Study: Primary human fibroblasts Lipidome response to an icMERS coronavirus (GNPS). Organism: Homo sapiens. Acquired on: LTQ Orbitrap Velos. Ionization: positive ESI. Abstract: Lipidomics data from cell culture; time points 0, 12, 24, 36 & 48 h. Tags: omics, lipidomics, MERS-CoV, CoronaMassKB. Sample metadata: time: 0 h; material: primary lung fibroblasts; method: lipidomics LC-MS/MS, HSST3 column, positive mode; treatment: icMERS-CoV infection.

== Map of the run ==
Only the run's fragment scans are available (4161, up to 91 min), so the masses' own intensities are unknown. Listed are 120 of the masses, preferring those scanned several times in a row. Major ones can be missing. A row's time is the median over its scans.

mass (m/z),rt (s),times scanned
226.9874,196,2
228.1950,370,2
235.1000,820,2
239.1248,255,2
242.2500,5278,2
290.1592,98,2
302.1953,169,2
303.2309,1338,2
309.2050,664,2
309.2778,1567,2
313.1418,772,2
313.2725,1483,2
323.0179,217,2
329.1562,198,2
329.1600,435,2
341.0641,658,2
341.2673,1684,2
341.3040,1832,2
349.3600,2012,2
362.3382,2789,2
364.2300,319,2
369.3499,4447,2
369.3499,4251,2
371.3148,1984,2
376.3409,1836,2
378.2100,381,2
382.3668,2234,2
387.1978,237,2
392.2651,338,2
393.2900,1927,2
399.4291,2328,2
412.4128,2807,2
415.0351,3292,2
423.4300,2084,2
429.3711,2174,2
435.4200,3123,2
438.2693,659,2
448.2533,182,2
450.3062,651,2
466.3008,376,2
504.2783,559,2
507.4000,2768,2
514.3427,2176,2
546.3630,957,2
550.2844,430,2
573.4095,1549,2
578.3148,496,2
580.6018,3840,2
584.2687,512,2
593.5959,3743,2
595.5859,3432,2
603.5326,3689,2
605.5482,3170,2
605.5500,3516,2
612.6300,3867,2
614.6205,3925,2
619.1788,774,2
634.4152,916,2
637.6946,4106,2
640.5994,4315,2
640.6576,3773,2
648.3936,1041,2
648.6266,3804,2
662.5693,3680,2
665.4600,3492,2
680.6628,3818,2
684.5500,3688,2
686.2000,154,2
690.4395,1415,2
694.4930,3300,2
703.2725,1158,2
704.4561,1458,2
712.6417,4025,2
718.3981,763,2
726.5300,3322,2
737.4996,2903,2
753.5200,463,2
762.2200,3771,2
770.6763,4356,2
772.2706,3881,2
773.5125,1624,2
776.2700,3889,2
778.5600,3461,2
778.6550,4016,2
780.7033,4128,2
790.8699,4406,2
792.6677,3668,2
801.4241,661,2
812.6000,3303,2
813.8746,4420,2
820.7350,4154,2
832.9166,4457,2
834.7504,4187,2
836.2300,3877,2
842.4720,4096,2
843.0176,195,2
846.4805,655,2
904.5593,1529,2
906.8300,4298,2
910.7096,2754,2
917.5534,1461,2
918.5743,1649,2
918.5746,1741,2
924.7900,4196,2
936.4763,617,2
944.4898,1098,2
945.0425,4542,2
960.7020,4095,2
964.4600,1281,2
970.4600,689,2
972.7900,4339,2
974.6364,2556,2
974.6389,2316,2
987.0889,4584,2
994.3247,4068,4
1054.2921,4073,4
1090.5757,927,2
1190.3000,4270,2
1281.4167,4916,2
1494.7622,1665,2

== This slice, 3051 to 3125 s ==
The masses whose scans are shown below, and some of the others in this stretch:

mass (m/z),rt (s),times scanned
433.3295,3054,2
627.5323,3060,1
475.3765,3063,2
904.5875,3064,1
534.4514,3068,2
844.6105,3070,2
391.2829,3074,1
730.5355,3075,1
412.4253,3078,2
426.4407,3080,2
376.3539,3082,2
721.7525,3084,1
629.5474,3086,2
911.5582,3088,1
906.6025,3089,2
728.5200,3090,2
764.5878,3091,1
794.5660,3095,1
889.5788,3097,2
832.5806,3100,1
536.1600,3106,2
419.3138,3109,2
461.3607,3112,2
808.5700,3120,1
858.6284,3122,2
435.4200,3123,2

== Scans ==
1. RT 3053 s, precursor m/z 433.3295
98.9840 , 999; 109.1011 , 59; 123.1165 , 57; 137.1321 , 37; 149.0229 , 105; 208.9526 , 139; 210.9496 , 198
Small ions: 123.1165 C9H15+, 109.1011 C8H13+. Formula: undetermined. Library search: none.

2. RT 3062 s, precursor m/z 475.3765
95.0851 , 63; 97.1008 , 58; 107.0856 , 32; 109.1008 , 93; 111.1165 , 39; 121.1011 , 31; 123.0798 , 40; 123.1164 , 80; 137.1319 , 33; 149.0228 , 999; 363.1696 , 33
Likely formula C30H50O4 ([M+H]+, ion C30H51O4+). (p = 0.86). Class: Benzene and substituted derivatives.
Peak formulas, by exact mass: 95.0851: C7H11+; 97.1008: C7H13+; 109.1008: C8H13+; 123.0798: C8H11O+; 123.1164: C9H15+; 149.0228: C8H5O3+
Possible structures for C30H50O4 [M+H]+ (probability): Diundecyl phthalate, CCCCCCCCCCCOC(=O)c1ccccc1C(=O)OCCCCCCCCCCC: 8%; 2-docosoxycarbonylbenzoic acid, CCCCCCCCCCCCCCCCCCCCCCOC(=O)c1ccccc1C(=O)O: 6%; other: 86%

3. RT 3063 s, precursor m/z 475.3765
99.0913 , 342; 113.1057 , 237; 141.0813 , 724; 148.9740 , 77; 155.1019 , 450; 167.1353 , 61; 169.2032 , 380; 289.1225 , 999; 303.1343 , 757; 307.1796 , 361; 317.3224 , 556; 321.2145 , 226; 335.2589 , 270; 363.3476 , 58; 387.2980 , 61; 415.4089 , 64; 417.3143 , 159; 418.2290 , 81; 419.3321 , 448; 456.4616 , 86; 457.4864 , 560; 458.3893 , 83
Ion formula probably C30H51O4+. A better scan would help confirm this. Some main peaks are unassigned, so the spectrum may be mixed.

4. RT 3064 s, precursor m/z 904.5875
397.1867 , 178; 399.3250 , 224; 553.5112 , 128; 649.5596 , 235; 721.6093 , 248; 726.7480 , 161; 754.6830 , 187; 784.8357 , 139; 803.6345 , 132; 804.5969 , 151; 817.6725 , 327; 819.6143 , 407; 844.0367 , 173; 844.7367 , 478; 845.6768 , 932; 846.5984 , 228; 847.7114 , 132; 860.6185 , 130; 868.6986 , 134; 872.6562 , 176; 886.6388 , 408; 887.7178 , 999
Ion formula probably C47H87NO13P+. Some main peaks are unassigned, so the spectrum may be mixed.

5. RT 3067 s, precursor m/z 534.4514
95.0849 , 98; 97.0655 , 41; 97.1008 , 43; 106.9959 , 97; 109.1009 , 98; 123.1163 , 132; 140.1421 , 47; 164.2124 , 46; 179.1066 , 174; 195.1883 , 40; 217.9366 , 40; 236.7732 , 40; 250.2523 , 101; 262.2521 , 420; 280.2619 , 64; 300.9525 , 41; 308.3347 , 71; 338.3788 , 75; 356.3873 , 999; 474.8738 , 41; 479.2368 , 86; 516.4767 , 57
Small ions: 123.1163 C9H15+, 109.1009 C8H13+, 95.0849 C7H11+. Ranked ion formulas (unconfirmed): C33H60NO4+, score 0.46. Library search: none.

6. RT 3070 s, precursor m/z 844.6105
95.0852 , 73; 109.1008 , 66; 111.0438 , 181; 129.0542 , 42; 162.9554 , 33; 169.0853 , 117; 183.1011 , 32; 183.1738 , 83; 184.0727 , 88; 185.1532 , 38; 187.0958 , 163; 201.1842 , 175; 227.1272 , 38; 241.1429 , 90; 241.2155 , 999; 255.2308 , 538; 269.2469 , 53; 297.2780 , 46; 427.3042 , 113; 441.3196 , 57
Small ions: 109.1008 C8H13+, 95.0852 C7H11+. Formula: undetermined. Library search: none.

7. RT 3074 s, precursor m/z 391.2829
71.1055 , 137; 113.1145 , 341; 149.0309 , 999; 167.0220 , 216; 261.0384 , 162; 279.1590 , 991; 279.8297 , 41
Ion formula probably C24H39O4+. Some main peaks are unassigned, so the spectrum may be mixed.

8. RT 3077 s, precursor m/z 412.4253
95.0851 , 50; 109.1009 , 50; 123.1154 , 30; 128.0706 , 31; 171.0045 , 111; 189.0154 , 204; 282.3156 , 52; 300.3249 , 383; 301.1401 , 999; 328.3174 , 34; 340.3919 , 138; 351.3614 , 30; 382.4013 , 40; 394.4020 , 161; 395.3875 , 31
Small ions: 109.1009 C8H13+, 95.0851 C7H11+. Formula: undetermined. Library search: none.

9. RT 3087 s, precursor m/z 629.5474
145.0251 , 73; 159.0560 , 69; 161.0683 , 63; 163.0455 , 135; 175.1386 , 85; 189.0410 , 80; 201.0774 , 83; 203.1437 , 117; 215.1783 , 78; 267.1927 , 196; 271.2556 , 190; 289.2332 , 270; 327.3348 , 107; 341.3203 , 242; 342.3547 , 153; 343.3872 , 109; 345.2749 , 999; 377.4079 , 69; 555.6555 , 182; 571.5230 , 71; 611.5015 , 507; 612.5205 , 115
Ion formula probably C41H73O4+. Some main peaks are unassigned, so the spectrum may be mixed.

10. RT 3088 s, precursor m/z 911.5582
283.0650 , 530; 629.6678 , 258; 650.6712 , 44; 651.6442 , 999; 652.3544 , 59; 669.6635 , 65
Likely formula C49H83O13P ([M+H]+, ion C49H84O13P+). (p = 0.86) Class: Glycerophospholipids. A better scan would help confirm this.

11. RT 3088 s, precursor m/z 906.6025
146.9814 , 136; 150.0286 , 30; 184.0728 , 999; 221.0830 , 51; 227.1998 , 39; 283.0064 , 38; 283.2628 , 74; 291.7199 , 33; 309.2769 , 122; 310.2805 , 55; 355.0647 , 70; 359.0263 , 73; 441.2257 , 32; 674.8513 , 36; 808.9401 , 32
Ion formula probably C47H89NO13P+. (p = 0.52).
Peak formulas, by exact mass: 184.0728: C5H15NO4P+; 283.2628: C18H35O2+; 309.2769: C20H37O2+

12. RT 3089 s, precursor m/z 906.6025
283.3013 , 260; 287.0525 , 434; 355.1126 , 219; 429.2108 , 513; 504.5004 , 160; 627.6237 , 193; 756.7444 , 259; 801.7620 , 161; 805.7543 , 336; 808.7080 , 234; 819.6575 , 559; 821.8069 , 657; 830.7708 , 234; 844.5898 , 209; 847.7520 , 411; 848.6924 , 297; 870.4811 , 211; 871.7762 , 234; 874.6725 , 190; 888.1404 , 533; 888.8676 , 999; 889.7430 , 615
Ion formula probably C47H89NO13P+. Another ion of the same compound would help confirm this. Some main peaks are unassigned, so the spectrum may be mixed.

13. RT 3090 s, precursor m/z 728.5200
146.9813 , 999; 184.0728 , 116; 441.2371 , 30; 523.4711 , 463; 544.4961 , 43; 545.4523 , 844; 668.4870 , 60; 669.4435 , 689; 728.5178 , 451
Likely formula C38H76NO8P ([M+Na]+, ion C38H76NNaO8P+). (p = 0.90). Class: Glycerophospholipids.
Peak formulas, by exact mass: 146.9813: C2H5NaO4P+; 669.4435: C35H67NaO8P+ (C3H9N lost); 728.5178: precursor

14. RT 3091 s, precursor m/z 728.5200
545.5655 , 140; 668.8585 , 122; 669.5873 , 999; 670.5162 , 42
The ion is C38H76NNaO8P+. A better scan would help confirm this. Some main peaks are unassigned, so the spectrum may be mixed.

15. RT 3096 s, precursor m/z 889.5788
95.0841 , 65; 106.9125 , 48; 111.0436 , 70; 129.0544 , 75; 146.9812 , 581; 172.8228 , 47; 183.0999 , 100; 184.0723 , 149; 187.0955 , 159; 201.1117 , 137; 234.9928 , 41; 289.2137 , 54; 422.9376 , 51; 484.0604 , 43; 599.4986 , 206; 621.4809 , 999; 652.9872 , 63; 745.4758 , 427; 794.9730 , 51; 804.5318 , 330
Tentatively the lipid PI 38:3 (C47H85O13P, [M+H]+). A better scan would help confirm this. (p = 0.69).
Peak formulas, by exact mass: 111.0436: C6H7O2+; 129.0544: C6H9O3+; 187.0955: C9H15O4+; 201.1117: C10H17O4+; 289.2137: C19H29O2+; 599.4986: C39H67O4+; 621.4809: C34H70O7P+

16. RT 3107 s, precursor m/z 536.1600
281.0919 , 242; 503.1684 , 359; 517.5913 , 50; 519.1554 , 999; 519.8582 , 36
Reads as siloxane background ion. A better scan would help confirm this. (p = 0.93)

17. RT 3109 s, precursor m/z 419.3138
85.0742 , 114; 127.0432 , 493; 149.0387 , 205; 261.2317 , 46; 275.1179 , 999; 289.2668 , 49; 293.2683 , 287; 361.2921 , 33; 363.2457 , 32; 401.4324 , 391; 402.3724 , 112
The ion is C26H43O4+. A better scan would help confirm this. Some main peaks are unassigned, so the spectrum may be mixed.

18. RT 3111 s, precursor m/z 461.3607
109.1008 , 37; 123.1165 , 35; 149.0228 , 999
Likely formula C29H48O4 ([M+H]+, ion C29H49O4+). (p = 0.96). Class: Benzene and substituted derivatives.
Peak formulas, by exact mass: 149.0228: C8H5O3+
Possible structures for C29H48O4 [M+H]+ (probability): 1-O-decyl 2-O-undecyl benzene-1,2-dicarboxylate, CCCCCCCCCCCOC(=O)c1ccccc1C(=O)OCCCCCCCCCC: 25%; CCCCCCCCCCCCCCOC(=O)c1ccccc1C(=O)OC(C(C)C)C(C)C: 4%; 2-O-heptan-2-yl 1-O-tetradecyl benzene-1,2-dicarboxylate, CCCCCCCCCCCCCCOC(=O)c1ccccc1C(=O)OC(C)CCCCC: 3%; 1-O-decyl 2-O-(9-methyldecyl) benzene-1,2-dicarboxylate, CCCCCCCCCCOC(=O)c1ccccc1C(=O)OCCCCCCCCC(C)C: 3%; other: 65%

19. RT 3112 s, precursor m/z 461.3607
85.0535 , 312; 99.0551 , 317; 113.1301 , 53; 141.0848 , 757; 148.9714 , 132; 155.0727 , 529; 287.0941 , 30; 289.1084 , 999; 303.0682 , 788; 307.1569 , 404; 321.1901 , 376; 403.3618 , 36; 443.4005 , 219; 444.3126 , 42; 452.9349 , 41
The ion is C29H49O4+. A better scan would help confirm this. Some main peaks are unassigned, so the spectrum may be mixed.

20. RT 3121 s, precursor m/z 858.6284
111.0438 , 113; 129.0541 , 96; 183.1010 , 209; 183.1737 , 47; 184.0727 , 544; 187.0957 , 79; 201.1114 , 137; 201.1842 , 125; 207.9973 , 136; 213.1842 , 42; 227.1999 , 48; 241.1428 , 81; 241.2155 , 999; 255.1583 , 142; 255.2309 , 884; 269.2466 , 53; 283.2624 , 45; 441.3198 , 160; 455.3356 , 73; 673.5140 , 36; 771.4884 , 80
Level 4: C51H89NO7P+.
Peak formulas, by exact mass: 111.0438: C6H7O2+; 129.0541: C6H9O3+; 183.1010: C10H15O3+; 183.1737: C12H23O+; 184.0727: C5H15NO4P+; 187.0957: C9H15O4+; 201.1114: C10H17O4+; 201.1842: C12H25O2+; 213.1842: C13H25O2+; 227.1999: C14H27O2+; 241.1428: C13H21O4+; 241.2155: C15H29O2+; 255.1583: C14H23O4+; 255.2309: C16H31O2+; 269.2466: C17H33O2+; 283.2624: C18H35O2+

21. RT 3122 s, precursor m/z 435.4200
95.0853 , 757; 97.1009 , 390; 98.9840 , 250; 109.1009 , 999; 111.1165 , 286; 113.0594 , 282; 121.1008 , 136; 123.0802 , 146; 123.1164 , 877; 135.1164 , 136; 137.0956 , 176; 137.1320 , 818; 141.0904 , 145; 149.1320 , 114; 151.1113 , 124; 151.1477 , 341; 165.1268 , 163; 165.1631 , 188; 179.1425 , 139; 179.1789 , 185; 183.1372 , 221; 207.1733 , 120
Likely formula C29H54O2 ([M+H]+, ion C29H55O2+). (p = 0.79).
Peak formulas, by exact mass: 95.0853: C7H11+; 97.1009: C7H13+; 109.1009: C8H13+; 111.1165: C8H15+; 113.0594: C6H9O2+; 121.1008: C9H13+; 123.0802: C8H11O+; 123.1164: C9H15+; 135.1164: C10H15+; 137.0956: C9H13O+; 137.1320: C10H17+; 141.0904: C8H13O2+; 149.1320: C11H17+; 151.1113: C10H15O+; 151.1477: C11H19+; 165.1268: C11H17O+; 165.1631: C12H21+; 179.1425: C12H19O+; 179.1789: C13H23+; 183.1372: C11H19O2+; 207.1733: C14H23O+

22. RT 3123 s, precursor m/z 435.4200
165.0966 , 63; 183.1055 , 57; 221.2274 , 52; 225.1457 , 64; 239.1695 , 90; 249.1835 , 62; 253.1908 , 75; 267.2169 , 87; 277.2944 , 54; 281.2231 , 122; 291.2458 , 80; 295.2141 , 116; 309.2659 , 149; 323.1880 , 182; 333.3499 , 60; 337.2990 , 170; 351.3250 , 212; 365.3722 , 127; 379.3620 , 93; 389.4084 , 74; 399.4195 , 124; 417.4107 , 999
Ion formula probably C29H55O2+. A better scan would help confirm this.

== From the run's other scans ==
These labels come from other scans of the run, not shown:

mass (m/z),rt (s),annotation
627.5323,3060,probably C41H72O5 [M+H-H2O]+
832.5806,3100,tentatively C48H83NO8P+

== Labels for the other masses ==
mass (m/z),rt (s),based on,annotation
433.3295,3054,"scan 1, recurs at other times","unlabelled (perhaps background, or a peak's tail)"
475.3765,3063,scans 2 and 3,probably C30H50O4 [M+H]+
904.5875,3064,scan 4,tentatively C47H87NO13P+ (the spectrum may be mixed)
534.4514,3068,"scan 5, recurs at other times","unlabelled (perhaps background, or a peak's tail)"
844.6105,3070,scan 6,unlabelled
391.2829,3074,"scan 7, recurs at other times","tentatively C24H39O4+ (the spectrum may be mixed) (perhaps background, or a peak's tail)"
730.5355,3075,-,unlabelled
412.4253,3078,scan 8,unlabelled
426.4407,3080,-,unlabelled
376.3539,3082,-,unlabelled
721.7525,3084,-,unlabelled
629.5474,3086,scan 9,tentatively C41H73O4+ (the spectrum may be mixed)
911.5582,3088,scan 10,probably C49H83O13P [M+H]+
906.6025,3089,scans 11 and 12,tentatively C47H89NO13P+
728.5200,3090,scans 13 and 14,probably C38H76NO8P [M+Na]+
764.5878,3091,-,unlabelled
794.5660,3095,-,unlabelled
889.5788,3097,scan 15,"tentatively PI 38:3, C47H85O13P [M+H]+"
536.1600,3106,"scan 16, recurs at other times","probably a siloxane background ion (perhaps background, or a peak's tail)"
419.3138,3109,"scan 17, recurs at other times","probably C26H43O4+ (the spectrum may be mixed) (perhaps background, or a peak's tail)"
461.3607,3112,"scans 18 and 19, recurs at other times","probably C29H48O4 [M+H]+ (perhaps background, or a peak's tail)"
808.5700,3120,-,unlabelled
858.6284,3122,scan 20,C51H89NO7P+
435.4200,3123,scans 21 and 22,probably C29H54O2 [M+H]+